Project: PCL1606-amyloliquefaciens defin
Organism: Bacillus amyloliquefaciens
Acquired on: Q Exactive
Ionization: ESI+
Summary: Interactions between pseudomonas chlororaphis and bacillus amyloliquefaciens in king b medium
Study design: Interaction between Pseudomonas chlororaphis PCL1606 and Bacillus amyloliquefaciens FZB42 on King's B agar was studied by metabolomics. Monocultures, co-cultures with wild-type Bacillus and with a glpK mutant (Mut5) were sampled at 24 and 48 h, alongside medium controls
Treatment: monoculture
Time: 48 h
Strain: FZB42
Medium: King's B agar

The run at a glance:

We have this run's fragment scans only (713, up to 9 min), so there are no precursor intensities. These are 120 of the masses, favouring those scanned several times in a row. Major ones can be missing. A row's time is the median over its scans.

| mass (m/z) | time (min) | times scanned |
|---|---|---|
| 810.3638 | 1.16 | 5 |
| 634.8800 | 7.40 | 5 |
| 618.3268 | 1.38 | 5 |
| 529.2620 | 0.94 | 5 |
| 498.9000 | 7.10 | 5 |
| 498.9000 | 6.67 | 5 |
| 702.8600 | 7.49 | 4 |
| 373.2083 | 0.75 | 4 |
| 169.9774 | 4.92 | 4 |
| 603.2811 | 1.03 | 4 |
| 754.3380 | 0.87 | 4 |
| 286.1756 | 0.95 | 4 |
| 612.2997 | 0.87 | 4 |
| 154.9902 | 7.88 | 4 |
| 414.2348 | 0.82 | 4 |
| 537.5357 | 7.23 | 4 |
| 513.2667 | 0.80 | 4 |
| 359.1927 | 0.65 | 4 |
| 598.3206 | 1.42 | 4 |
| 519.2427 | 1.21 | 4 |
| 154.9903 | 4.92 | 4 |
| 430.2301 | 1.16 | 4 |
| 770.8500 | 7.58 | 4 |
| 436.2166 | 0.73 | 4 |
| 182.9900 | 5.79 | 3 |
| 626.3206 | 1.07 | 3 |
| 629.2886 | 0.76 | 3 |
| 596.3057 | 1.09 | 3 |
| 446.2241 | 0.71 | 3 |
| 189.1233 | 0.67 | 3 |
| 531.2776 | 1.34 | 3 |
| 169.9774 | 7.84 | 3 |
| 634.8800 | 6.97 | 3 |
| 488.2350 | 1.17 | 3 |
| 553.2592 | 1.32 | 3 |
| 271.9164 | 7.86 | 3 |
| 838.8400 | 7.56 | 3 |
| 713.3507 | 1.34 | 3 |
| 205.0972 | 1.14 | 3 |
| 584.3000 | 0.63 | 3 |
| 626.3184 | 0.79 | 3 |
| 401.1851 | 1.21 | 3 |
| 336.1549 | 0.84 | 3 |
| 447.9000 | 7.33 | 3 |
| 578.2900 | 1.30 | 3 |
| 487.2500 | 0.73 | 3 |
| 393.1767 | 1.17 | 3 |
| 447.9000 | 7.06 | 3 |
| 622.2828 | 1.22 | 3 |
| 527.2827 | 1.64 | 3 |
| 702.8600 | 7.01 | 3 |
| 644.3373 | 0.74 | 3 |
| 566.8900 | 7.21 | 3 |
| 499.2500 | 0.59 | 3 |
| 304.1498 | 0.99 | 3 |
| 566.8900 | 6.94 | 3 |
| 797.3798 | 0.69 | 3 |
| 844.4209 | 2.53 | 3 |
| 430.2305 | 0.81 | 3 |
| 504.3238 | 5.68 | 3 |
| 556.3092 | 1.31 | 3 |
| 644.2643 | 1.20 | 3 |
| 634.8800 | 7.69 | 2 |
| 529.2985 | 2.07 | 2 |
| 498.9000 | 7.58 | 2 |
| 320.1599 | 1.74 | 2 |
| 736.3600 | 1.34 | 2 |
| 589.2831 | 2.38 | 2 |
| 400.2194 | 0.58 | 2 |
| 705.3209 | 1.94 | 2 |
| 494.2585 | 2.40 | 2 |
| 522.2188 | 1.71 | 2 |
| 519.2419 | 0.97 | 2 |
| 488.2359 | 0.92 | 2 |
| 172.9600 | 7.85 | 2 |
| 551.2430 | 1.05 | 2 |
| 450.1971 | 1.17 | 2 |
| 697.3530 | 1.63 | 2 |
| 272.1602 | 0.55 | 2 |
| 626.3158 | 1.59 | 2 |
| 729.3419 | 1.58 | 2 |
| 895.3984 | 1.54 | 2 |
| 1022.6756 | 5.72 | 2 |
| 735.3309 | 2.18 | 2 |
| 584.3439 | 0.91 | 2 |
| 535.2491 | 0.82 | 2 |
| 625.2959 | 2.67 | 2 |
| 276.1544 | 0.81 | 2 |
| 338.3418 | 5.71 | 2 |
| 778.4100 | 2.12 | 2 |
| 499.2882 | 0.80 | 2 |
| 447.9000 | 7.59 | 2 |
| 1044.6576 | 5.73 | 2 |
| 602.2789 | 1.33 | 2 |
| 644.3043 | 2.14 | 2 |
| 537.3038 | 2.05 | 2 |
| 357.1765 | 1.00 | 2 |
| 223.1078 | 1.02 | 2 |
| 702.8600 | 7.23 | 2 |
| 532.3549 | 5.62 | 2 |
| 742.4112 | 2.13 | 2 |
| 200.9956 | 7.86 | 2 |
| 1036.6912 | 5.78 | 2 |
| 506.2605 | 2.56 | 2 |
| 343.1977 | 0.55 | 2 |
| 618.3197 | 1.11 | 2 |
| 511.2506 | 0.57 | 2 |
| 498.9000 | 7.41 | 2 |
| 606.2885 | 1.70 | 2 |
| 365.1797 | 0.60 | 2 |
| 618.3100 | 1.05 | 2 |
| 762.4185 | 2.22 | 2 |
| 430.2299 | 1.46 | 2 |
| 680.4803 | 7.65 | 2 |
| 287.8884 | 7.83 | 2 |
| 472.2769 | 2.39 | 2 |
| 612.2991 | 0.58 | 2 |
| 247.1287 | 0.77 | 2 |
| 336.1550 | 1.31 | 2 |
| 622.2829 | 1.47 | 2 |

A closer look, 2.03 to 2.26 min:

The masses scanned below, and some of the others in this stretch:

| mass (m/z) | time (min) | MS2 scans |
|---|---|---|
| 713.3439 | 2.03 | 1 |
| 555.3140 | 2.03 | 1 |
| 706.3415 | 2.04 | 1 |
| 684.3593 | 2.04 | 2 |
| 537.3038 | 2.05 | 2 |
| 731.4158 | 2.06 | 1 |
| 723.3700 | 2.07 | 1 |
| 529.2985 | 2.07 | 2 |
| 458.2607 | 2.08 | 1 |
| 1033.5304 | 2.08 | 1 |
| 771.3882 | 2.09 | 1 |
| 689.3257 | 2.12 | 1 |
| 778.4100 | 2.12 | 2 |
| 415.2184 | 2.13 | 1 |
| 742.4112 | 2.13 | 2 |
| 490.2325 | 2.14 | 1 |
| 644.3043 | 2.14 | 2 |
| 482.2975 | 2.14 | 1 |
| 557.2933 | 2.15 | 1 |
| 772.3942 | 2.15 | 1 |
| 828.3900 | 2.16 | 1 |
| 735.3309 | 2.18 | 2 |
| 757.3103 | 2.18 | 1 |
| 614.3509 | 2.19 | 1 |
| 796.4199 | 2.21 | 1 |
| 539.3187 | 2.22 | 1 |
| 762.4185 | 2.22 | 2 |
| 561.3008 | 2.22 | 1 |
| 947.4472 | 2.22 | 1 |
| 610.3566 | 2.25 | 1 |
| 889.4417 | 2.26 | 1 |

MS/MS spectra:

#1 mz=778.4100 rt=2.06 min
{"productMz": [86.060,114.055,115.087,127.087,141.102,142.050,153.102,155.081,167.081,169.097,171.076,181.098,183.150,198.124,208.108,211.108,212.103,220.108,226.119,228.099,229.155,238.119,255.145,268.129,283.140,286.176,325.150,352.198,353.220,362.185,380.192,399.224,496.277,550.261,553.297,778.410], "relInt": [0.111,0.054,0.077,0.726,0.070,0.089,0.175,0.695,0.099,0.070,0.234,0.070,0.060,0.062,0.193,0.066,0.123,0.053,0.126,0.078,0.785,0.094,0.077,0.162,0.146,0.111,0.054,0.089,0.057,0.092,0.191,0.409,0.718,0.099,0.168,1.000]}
Ion C35H56N9O11+, likely [M+H]+ of C35H55N9O11; structure open.
Fragment ions:
  m/z 86.060 C4H8NO+
  m/z 114.055 C5H8NO2+
  m/z 115.087 C5H11N2O+
  m/z 127.087 C6H11N2O+
  m/z 141.102 C7H13N2O+
  m/z 142.050 C6H8NO3+
  m/z 153.102 C8H13N2O+
  m/z 155.081 C7H11N2O2+
  m/z 167.081 C8H11N2O2+
  m/z 169.097 C8H13N2O2+
  m/z 171.076 C7H11N2O3+
  m/z 181.098 C9H13N2O2+
  m/z 183.150 C10H19N2O+
  m/z 198.124 C9H16N3O2+
  m/z 208.108 C10H14N3O2+
  m/z 211.108 C10H15N2O3+
  m/z 212.103 C9H14N3O3+
  m/z 220.108 C11H14N3O2+
  m/z 226.119 C10H16N3O3+
  m/z 229.155 C11H21N2O3+
  m/z 238.119 C11H16N3O3+
  m/z 255.145 C11H19N4O3+
  m/z 268.129 C12H18N3O4+
  m/z 286.176 C13H24N3O4+
  m/z 353.220 C18H25N8+
  m/z 362.185 C18H20N9+
  m/z 550.261 C24H36N7O8+
  m/z 553.297 C25H41N6O8+
  m/z 778.410 C35H56N9O11+ (precursor)

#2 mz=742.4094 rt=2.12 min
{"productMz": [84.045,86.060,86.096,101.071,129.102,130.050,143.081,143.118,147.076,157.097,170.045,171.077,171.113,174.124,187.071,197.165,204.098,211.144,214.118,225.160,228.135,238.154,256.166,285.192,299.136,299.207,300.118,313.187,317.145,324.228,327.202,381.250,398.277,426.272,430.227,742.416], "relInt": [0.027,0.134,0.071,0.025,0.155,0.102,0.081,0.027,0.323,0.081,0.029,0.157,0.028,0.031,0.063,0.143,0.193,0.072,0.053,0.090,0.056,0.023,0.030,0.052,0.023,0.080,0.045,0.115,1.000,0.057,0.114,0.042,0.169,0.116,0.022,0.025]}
Ion formula probably C32H56N9O11+.
Fragment ions:
  m/z 86.060 C4H8NO+
  m/z 86.096 C5H12N+
  m/z 129.102 C6H13N2O+
  m/z 130.050 C5H8NO3+
  m/z 143.081 C6H11N2O2+
  m/z 147.076 C5H11N2O3+
  m/z 157.097 C7H13N2O2+
  m/z 171.077 C7H11N2O3+
  m/z 187.071 C7H11N2O4+
  m/z 197.165 C11H21N2O+
  m/z 204.098 C7H14N3O4+
  m/z 211.144 C11H19N2O2+
  m/z 214.118 C9H16N3O3+
  m/z 225.160 C12H21N2O2+
  m/z 228.135 C10H18N3O3+
  m/z 285.192 C13H25N4O3+
  m/z 300.118 C12H18N3O6+
  m/z 324.228 C17H30N3O3+
  m/z 742.416 C32H56N9O11+ (precursor)

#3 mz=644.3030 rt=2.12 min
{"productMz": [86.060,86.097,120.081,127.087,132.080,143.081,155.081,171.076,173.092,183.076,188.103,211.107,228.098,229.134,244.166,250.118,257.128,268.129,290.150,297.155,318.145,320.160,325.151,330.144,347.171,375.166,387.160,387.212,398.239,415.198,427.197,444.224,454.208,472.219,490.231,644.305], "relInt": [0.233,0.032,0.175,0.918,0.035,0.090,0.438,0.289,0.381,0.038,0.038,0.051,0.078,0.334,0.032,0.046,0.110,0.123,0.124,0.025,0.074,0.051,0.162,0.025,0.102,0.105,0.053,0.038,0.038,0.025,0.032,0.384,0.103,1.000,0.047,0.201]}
Ion C30H42N7O9+, likely [M+H]+ of C30H41N7O9; structure open.
Fragment ions:
  m/z 86.060 C4H8NO+
  m/z 120.081 C8H10N+
  m/z 127.087 C6H11N2O+
  m/z 143.081 C6H11N2O2+
  m/z 155.081 C7H11N2O2+
  m/z 171.076 C7H11N2O3+
  m/z 173.092 C7H13N2O3+
  m/z 211.107 C10H15N2O3+
  m/z 228.098 C9H14N3O4+
  m/z 229.134 C14H17N2O+
  m/z 250.118 C12H16N3O3+
  m/z 257.128 C15H17N2O2+
  m/z 268.129 C12H18N3O4+
  m/z 290.150 C15H20N3O3+
  m/z 318.145 C16H20N3O4+
  m/z 320.160 C16H22N3O4+
  m/z 387.160 C25H23O4+
  m/z 472.219 C23H30N5O6+
  m/z 644.305 C30H42N7O9+ (precursor)

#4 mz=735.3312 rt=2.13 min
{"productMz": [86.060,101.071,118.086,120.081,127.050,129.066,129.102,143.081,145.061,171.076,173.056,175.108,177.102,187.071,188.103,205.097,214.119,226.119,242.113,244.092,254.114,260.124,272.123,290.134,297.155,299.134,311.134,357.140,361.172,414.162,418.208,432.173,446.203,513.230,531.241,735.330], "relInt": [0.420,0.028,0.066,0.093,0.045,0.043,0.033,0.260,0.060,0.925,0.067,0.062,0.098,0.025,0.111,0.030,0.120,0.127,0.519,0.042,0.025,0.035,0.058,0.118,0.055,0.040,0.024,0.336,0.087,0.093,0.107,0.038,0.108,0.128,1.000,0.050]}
Ion C32H47N8O12+, likely [M+H]+ of C32H46N8O12; structure open.
Candidates for C32H46N8O12 [M+H]+, with the chance of each:
  CC(NC(=O)CNC(=O)C1CC(O)CN1C(=O)C(Cc1ccccc1)NC(=O)CN)C(=O)NC(CC(=O)O)C(=O)NCC(=O)NC(C(=O)O)C(C)C (in silico) 0.14
  not listed 0.86
Fragment ions:
  m/z 86.060 C4H8NO+
  m/z 118.086 C5H12NO2+
  m/z 120.081 C8H10N+
  m/z 127.050 C5H7N2O2+
  m/z 129.066 C5H9N2O2+
  m/z 143.081 C6H11N2O2+
  m/z 145.061 C5H9N2O3+
  m/z 171.076 C7H11N2O3+
  m/z 173.056 C6H9N2O4+
  m/z 175.108 C7H15N2O3+
  m/z 177.102 C10H13N2O+
  m/z 188.103 C7H14N3O3+
  m/z 214.119 C9H16N3O3+
  m/z 226.119 C10H16N3O3+
  m/z 242.113 C10H16N3O4+
  m/z 244.092 C9H14N3O5+
  m/z 272.123 C11H18N3O5+
  m/z 290.134 C11H20N3O6+
  m/z 513.230 C21H33N6O9+
  m/z 531.241 C21H35N6O10+
  m/z 735.330 C32H47N8O12+ (precursor)

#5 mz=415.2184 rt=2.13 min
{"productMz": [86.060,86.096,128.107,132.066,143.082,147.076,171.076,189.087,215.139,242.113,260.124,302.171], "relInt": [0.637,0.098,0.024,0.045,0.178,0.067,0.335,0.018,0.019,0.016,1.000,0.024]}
Ion formula probably C18H31N4O7+.
Fragment ions:
  m/z 86.060 C4H8NO+
  m/z 86.096 C5H12N+
  m/z 132.066 C5H10NO3+
  m/z 143.082 C6H11N2O2+
  m/z 147.076 C5H11N2O3+
  m/z 171.076 C7H11N2O3+
  m/z 260.124 C10H18N3O5+

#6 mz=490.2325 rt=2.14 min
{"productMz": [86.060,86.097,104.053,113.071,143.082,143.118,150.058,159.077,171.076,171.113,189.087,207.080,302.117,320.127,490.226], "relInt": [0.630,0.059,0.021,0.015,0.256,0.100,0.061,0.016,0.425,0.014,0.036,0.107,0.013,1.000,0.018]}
Ion formula probably C20H36N5O7S+.
Fragment ions:
  m/z 86.060 C4H8NO+
  m/z 86.097 C5H12N+
  m/z 143.082 C6H11N2O2+
  m/z 143.118 C7H15N2O+
  m/z 150.058 C5H12NO2S+
  m/z 171.076 C7H11N2O3+
  m/z 320.127 C12H22N3O5S+

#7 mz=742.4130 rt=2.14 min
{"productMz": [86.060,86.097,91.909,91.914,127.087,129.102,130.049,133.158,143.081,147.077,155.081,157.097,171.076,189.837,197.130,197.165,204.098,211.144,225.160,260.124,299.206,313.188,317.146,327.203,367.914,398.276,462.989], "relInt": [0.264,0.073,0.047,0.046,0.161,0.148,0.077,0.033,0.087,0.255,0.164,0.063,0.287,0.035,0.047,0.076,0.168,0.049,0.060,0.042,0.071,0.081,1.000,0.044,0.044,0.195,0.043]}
Ion formula probably C32H56N9O11+.
Fragment ions:
  m/z 86.060 C4H8NO+
  m/z 86.097 C5H12N+
  m/z 127.087 C6H11N2O+
  m/z 129.102 C6H13N2O+
  m/z 130.049 C5H8NO3+
  m/z 143.081 C6H11N2O2+
  m/z 147.077 C5H11N2O3+
  m/z 155.081 C7H11N2O2+
  m/z 157.097 C7H13N2O2+
  m/z 171.076 C7H11N2O3+
  m/z 197.165 C11H21N2O+
  m/z 204.098 C7H14N3O4+
  m/z 211.144 C11H19N2O2+
  m/z 225.160 C12H21N2O2+
  m/z 260.124 C10H18N3O5+

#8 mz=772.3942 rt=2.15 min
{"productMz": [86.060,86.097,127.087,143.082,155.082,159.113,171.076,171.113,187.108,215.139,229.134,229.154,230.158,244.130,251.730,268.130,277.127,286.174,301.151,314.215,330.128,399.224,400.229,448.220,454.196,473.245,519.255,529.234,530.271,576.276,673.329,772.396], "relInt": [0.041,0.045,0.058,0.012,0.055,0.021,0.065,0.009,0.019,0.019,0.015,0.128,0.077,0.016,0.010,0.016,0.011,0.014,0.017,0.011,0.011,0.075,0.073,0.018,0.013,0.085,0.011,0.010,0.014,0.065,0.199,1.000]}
Ion formula probably C34H55N9NaO10+. Another ion of the same compound would help confirm this.
Fragment ions:
  m/z 86.060 C4H8NO+
  m/z 86.097 C5H12N+
  m/z 127.087 C6H11N2O+
  m/z 143.082 C6H11N2O2+
  m/z 155.082 C7H11N2O2+
  m/z 159.113 C7H15N2O2+
  m/z 171.076 C7H11N2O3+
  m/z 171.113 C8H15N2O2+
  m/z 187.108 C8H15N2O3+
  m/z 215.139 C10H19N2O3+
  m/z 229.134 C14H17N2O+
  m/z 229.154 C11H21N2O3+
  m/z 230.158 C7H21N5NaO2+
  m/z 277.127 C11H18N4NaO3+
  m/z 772.396 C34H55N9NaO10+ (precursor)

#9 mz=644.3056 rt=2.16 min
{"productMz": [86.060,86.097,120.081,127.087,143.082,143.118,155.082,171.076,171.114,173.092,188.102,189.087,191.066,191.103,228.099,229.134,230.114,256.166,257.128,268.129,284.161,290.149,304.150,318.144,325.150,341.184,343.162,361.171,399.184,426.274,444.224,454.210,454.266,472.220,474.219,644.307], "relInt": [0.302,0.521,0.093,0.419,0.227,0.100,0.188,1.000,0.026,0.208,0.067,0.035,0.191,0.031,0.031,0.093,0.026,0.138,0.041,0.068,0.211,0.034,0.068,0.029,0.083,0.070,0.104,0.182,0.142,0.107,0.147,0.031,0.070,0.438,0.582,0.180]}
Ion formula probably C30H42N7O9+. This scan alone may not settle the call.
Fragment ions:
  m/z 86.060 C4H8NO+
  m/z 86.097 C5H12N+
  m/z 120.081 C8H10N+
  m/z 127.087 C6H11N2O+
  m/z 143.082 C6H11N2O2+
  m/z 143.118 C7H15N2O+
  m/z 155.082 C7H11N2O2+
  m/z 171.076 C7H11N2O3+
  m/z 173.092 C7H13N2O3+
  m/z 188.102 C7H14N3O3+
  m/z 191.066 C6H11N2O5+
  m/z 229.134 C14H17N2O+
  m/z 256.166 C12H22N3O3+
  m/z 257.128 C15H17N2O2+
  m/z 268.129 C12H18N3O4+
  m/z 304.150 C12H22N3O6+
  m/z 343.162 C14H23N4O6+
  m/z 399.184 C12H27N6O9+
  m/z 454.266 C21H36N5O6+
  m/z 472.220 C23H30N5O6+
  m/z 474.219 C19H32N5O9+
  m/z 644.307 C30H42N7O9+ (precursor)

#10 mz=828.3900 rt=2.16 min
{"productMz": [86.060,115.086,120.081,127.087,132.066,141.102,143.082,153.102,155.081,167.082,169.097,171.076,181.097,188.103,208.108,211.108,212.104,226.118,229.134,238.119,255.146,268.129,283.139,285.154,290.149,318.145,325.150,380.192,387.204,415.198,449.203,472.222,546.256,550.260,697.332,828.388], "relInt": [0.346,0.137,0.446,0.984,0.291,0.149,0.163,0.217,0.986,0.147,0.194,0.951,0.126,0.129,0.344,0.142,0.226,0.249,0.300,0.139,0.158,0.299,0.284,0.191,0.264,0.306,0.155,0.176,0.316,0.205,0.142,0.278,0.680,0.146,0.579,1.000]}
Low-mass fragments fit 171.076 C7H11N2O3+, 169.097 C8H13N2O2+, 167.082 C8H11N2O2+, 155.081 C7H11N2O2+, 153.102 C8H13N2O+, 143.082 C6H11N2O2+, 141.102 C7H13N2O+, 132.066 C5H10NO3+, 127.087 C6H11N2O+, 120.081 C8H10N+, 115.086 C5H11N2O+, 86.060 C4H8NO+. No formula scored well. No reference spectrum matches.

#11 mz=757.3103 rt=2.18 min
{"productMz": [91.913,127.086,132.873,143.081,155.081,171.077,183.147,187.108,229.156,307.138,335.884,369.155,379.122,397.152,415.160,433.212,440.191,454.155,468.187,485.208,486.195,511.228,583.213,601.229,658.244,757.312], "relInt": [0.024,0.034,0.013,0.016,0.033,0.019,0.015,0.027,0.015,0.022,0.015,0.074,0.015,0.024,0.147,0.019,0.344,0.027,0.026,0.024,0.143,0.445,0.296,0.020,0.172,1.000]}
Comes out with scan 4, and the two masses fit one molecule, C32H46N8O12, as [M+H]+ there and [M+Na]+ here. So this ion is probably C32H46N8NaO12+.
Fragment ions:
  m/z 127.086 C6H11N2O+
  m/z 155.081 C7H11N2O2+
  m/z 171.077 C7H11N2O3+
  m/z 187.108 C8H15N2O3+
  m/z 658.244 C27H37N7NaO11+ (loss of C5H9NO)
  m/z 757.312 C32H46N8NaO12+ (precursor)

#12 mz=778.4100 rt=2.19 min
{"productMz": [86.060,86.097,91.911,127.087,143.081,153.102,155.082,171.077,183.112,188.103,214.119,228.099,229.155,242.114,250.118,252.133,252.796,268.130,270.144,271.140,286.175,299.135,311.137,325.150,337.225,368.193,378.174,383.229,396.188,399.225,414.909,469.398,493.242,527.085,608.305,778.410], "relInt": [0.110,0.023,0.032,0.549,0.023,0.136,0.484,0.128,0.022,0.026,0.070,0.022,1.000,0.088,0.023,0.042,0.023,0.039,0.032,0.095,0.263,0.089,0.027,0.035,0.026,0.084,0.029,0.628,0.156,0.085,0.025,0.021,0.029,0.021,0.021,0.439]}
Ion formula probably C35H56N9O11+. Likely class: Polypeptides. This scan alone may not settle the call.
Fragment ions:
  m/z 86.060 C4H8NO+
  m/z 127.087 C6H11N2O+
  m/z 153.102 C8H13N2O+
  m/z 155.082 C7H11N2O2+
  m/z 171.077 C7H11N2O3+
  m/z 214.119 C9H16N3O3+
  m/z 229.155 C11H21N2O3+
  m/z 242.114 C10H16N3O4+
  m/z 286.175 C13H24N3O4+
  m/z 778.410 C35H56N9O11+ (precursor)

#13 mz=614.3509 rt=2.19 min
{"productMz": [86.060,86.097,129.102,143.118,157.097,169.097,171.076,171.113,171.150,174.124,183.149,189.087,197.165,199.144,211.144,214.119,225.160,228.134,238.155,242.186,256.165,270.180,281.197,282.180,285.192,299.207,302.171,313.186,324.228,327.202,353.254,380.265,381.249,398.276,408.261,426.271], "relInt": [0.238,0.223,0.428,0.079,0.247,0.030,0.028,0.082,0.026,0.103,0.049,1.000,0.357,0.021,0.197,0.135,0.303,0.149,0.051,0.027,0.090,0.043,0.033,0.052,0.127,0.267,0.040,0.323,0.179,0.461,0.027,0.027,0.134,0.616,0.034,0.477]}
Ion C27H48N7O9+, likely [M+H]+ of C27H47N7O9; structure open.
Fragment ions:
  m/z 86.060 C4H8NO+
  m/z 86.097 C5H12N+
  m/z 129.102 C6H13N2O+
  m/z 143.118 C7H15N2O+
  m/z 157.097 C7H13N2O2+
  m/z 171.113 C8H15N2O2+
  m/z 174.124 C7H16N3O2+
  m/z 183.149 C10H19N2O+
  m/z 189.087 C7H13N2O4+
  m/z 197.165 C11H21N2O+
  m/z 211.144 C11H19N2O2+
  m/z 214.119 C9H16N3O3+
  m/z 225.160 C12H21N2O2+
  m/z 228.134 C10H18N3O3+
  m/z 238.155 C12H20N3O2+
  m/z 256.165 C12H22N3O3+
  m/z 285.192 C13H25N4O3+
  m/z 299.207 C14H27N4O3+
  m/z 324.228 C17H30N3O3+

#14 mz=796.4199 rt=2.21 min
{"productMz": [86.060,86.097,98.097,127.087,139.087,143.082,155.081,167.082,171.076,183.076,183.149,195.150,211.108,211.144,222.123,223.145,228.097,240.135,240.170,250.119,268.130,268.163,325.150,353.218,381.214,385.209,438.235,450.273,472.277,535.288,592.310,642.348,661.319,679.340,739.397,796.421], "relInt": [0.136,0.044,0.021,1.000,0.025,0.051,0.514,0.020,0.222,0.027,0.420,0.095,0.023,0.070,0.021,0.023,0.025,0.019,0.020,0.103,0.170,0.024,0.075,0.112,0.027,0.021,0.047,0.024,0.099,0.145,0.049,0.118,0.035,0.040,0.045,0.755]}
Ion C35H58N9O12+, likely [M+H]+ of C35H57N9O12; structure open.
Fragment ions:
  m/z 86.060 C4H8NO+
  m/z 86.097 C5H12N+
  m/z 127.087 C6H11N2O+
  m/z 143.082 C6H11N2O2+
  m/z 155.081 C7H11N2O2+
  m/z 171.076 C7H11N2O3+
  m/z 183.149 C10H19N2O+
  m/z 195.150 C11H19N2O+
  m/z 211.144 C11H19N2O2+
  m/z 250.119 C12H16N3O3+
  m/z 679.340 C30H47N8O10+
  m/z 739.397 C33H55N8O11+ (loss of C2H3NO)
  m/z 796.421 C35H58N9O12+ (precursor)

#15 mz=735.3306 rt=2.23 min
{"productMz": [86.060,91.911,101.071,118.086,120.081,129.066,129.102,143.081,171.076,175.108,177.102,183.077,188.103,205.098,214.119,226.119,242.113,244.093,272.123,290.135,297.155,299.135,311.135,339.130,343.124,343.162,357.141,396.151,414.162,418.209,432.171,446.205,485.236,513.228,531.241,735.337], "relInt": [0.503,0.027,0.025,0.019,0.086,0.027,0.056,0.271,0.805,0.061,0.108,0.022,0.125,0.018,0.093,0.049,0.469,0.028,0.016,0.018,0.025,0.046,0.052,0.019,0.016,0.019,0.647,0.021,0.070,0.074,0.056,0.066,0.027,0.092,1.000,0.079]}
Ion C32H47N8O12+, likely [M+H]+ of C32H46N8O12; structure open.
Candidates for C32H46N8O12 [M+H]+, with the chance of each:
  CC(NC(=O)CNC(=O)C1CC(O)CN1C(=O)C(Cc1ccccc1)NC(=O)CN)C(=O)NC(CC(=O)O)C(=O)NCC(=O)NC(C(=O)O)C(C)C (in silico) 0.14
  not listed 0.86
Fragment ions:
  m/z 86.060 C4H8NO+
  m/z 120.081 C8H10N+
  m/z 129.102 C6H13N2O+
  m/z 143.081 C6H11N2O2+
  m/z 171.076 C7H11N2O3+
  m/z 175.108 C7H15N2O3+
  m/z 177.102 C10H13N2O+
  m/z 188.103 C7H14N3O3+
  m/z 214.119 C9H16N3O3+
  m/z 226.119 C10H16N3O3+
  m/z 242.113 C10H16N3O4+
  m/z 446.205 C21H28N5O6+
  m/z 531.241 C21H35N6O10+
  m/z 735.337 C32H47N8O12+ (precursor)

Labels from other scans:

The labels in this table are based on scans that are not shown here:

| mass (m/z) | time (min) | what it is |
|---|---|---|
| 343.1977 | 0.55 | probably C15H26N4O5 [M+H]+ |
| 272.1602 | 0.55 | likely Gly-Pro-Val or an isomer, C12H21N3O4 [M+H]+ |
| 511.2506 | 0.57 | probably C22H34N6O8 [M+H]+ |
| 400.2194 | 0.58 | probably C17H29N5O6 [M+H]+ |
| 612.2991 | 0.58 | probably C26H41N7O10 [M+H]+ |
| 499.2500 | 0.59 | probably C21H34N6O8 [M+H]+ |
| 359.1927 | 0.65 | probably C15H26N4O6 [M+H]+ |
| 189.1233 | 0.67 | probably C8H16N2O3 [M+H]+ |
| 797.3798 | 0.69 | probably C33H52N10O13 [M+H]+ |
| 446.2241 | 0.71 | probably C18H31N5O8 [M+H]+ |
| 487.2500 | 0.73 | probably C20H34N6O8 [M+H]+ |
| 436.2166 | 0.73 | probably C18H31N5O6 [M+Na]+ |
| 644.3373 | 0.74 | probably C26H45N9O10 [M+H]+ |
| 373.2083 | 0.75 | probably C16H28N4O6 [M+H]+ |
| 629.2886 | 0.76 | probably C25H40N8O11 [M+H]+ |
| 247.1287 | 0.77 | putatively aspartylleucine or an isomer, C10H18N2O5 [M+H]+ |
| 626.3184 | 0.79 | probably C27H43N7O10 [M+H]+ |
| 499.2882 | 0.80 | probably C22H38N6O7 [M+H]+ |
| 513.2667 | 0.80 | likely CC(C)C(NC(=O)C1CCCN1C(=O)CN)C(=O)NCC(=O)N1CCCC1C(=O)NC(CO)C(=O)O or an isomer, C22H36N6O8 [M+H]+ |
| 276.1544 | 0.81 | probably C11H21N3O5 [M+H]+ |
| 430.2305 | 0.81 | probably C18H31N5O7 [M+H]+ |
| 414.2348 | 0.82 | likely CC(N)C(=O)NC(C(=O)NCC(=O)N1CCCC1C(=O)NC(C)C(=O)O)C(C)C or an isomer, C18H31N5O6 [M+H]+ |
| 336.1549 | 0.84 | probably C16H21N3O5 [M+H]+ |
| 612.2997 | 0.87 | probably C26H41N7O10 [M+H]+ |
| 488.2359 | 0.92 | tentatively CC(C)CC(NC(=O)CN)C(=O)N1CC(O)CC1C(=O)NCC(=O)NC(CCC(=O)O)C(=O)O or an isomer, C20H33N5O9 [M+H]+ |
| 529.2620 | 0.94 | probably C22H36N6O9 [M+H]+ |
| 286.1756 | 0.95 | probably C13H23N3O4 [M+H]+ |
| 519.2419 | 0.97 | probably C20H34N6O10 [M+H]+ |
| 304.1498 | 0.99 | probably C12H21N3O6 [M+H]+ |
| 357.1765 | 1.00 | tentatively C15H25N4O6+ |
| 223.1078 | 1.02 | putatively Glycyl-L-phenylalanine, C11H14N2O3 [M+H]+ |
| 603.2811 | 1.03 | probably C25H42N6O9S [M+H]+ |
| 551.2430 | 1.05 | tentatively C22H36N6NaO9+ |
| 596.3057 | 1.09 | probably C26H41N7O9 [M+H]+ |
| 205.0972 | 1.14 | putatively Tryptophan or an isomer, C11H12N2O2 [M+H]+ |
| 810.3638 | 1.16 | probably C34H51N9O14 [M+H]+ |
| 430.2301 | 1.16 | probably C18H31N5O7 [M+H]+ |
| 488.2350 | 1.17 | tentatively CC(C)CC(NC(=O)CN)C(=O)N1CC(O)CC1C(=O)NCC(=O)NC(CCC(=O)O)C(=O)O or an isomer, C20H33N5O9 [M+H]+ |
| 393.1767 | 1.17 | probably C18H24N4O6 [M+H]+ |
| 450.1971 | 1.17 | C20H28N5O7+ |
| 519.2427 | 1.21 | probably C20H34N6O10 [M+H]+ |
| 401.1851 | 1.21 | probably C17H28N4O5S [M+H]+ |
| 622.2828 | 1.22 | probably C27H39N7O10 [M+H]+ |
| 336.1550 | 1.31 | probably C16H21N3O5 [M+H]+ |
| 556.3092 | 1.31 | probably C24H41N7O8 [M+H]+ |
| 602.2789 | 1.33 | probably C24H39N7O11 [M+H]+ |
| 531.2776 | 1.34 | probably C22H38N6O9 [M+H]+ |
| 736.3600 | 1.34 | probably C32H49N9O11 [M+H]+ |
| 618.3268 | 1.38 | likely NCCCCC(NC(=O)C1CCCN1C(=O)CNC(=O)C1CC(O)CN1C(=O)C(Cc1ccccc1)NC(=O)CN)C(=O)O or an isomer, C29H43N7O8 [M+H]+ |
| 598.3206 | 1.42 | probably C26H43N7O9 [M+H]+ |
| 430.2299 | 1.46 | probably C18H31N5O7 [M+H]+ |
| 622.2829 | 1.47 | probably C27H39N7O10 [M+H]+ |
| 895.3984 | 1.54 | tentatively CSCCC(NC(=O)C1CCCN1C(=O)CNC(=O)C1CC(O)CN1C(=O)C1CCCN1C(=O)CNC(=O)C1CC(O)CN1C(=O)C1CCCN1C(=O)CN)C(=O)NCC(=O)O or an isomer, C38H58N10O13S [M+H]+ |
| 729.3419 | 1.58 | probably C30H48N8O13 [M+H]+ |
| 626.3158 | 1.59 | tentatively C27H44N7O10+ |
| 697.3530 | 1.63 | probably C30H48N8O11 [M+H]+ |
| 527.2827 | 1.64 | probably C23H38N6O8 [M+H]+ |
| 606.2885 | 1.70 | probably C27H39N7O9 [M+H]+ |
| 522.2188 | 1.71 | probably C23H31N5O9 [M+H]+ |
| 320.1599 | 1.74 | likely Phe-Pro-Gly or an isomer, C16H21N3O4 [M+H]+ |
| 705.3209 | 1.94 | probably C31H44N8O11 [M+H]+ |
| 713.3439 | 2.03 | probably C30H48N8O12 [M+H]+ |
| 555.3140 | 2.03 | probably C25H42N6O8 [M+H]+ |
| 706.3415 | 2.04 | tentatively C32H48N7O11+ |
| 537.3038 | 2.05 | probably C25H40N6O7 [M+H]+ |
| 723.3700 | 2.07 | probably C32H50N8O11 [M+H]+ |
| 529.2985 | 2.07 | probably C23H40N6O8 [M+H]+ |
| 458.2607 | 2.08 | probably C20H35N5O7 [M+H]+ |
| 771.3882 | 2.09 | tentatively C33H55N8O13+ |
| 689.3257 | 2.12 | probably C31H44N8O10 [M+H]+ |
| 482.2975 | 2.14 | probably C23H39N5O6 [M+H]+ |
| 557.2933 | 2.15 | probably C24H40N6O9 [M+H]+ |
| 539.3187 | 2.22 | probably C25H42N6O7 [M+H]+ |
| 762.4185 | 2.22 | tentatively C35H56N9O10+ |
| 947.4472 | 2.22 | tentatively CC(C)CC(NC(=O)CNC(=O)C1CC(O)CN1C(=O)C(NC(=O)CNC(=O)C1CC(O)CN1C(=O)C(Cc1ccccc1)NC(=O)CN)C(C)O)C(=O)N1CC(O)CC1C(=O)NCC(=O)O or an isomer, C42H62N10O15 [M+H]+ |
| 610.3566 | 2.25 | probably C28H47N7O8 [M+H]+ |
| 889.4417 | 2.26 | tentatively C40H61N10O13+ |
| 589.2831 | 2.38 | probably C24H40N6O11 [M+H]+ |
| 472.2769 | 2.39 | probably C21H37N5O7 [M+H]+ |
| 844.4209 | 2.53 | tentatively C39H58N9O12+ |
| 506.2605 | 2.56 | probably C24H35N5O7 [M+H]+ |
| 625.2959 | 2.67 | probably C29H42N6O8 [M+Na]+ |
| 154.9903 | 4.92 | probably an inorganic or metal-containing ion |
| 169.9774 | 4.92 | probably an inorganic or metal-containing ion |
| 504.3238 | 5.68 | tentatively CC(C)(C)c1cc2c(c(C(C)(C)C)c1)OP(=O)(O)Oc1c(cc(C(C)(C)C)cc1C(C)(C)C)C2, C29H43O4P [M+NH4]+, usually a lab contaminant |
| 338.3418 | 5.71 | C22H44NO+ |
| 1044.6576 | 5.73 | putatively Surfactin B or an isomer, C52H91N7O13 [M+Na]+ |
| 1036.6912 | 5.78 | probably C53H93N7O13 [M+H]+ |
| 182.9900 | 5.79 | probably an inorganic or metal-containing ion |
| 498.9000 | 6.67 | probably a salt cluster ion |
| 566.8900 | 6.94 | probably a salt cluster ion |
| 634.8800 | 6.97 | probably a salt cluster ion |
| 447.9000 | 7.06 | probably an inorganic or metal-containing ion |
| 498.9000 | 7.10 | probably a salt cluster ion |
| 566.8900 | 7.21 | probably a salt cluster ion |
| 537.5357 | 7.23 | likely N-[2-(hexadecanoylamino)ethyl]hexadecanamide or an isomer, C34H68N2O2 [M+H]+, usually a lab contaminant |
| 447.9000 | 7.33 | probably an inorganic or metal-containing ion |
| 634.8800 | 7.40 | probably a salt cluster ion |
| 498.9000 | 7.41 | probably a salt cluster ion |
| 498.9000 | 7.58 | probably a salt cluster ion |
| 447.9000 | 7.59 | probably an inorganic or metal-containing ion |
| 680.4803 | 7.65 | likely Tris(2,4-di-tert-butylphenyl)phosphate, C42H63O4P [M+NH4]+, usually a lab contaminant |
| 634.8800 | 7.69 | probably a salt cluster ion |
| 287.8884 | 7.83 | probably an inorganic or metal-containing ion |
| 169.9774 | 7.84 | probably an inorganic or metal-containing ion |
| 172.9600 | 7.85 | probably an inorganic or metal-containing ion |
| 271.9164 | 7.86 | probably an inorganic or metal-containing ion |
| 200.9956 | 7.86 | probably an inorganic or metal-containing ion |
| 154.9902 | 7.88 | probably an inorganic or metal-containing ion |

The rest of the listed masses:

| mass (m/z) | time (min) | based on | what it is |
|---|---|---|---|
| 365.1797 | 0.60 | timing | probably [M+Na]+ of the molecule that gives 343.1977 (C15H26N4O5) |
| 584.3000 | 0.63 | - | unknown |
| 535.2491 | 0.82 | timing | probably [M+Na]+ of the molecule that gives 513.2667 (C22H36N6O8) |
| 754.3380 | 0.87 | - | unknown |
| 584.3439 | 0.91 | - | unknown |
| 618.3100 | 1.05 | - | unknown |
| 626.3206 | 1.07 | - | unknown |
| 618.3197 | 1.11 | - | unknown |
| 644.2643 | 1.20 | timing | probably [M+Na]+ of the molecule that gives 622.2828 (C27H39N7O10) |
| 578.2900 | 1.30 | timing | probably [M+Na]+ of the molecule that gives 556.3092 (C24H41N7O8) |
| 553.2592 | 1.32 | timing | probably [M+Na]+ of the molecule that gives 531.2776 (C22H38N6O9) |
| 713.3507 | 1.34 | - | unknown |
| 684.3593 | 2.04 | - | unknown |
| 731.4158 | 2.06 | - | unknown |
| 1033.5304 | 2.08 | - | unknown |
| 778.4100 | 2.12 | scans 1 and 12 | probably C35H55N9O11 [M+H]+ |
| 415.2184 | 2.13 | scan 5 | tentatively C18H31N4O7+ |
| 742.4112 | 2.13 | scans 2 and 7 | tentatively C32H56N9O11+ |
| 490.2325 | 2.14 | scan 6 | tentatively C20H36N5O7S+ |
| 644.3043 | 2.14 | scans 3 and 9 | probably C30H41N7O9 [M+H]+ |
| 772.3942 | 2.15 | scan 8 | tentatively C34H55N9NaO10+ |
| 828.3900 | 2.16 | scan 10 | unknown |
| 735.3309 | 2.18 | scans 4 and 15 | probably C32H46N8O12 [M+H]+ |
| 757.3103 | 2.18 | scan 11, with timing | probably [M+Na]+ of the molecule that gives 735.3309 (C32H46N8O12) |
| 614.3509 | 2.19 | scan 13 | probably C27H47N7O9 [M+H]+ |
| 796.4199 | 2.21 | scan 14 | probably C35H57N9O12 [M+H]+ |
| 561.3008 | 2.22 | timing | probably [M+Na]+ of the molecule that gives 539.3187 (C25H42N6O7) |
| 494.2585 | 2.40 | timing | probably [M+Na]+ of the molecule that gives 472.2769 (C21H37N5O7) |
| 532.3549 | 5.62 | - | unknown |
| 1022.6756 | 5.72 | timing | probably [M+H]+ of the molecule that gives 1044.6576 (putatively Surfactin B or an isomer) |
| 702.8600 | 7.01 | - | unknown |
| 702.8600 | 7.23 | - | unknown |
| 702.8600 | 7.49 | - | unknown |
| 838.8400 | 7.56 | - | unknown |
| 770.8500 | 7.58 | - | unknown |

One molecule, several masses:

- At 0.55 min, 2 masses probably come from one molecule, C15H26N4O5: 343.1977 [M+H]+ and 365.1797 [M+Na]+.
- At 0.80 min, 2 masses probably come from one molecule, likely CC(C)C(NC(=O)C1CCCN1C(=O)CN)C(=O)NCC(=O)N1CCCC1C(=O)NC(CO)C(=O)O or an isomer (C22H36N6O8): 513.2667 [M+H]+ and 535.2491 [M+Na]+.
- At 1.22 min, 2 masses probably come from one molecule, C27H39N7O10: 622.2828 [M+H]+ and 644.2643 [M+Na]+.
- At 1.31 min, 2 masses probably come from one molecule, C24H41N7O8: 556.3092 [M+H]+ and 578.2900 [M+Na]+.
- At 1.34 min, 2 masses probably come from one molecule, C22H38N6O9: 531.2776 [M+H]+ and 553.2592 [M+Na]+.
- At 2.18 min, 2 masses probably come from one molecule, C32H46N8O12: 735.3309 [M+H]+ and 757.3103 [M+Na]+.
- At 2.22 min, 2 masses probably come from one molecule, C25H42N6O7: 539.3187 [M+H]+ and 561.3008 [M+Na]+.
- At 2.39 min, 2 masses probably come from one molecule, C21H37N5O7: 472.2769 [M+H]+ and 494.2585 [M+Na]+.
- At 5.73 min, 2 masses probably come from one molecule, putatively Surfactin B or an isomer (C52H91N7O13): 1044.6576 [M+Na]+ and 1022.6756 [M+H]+.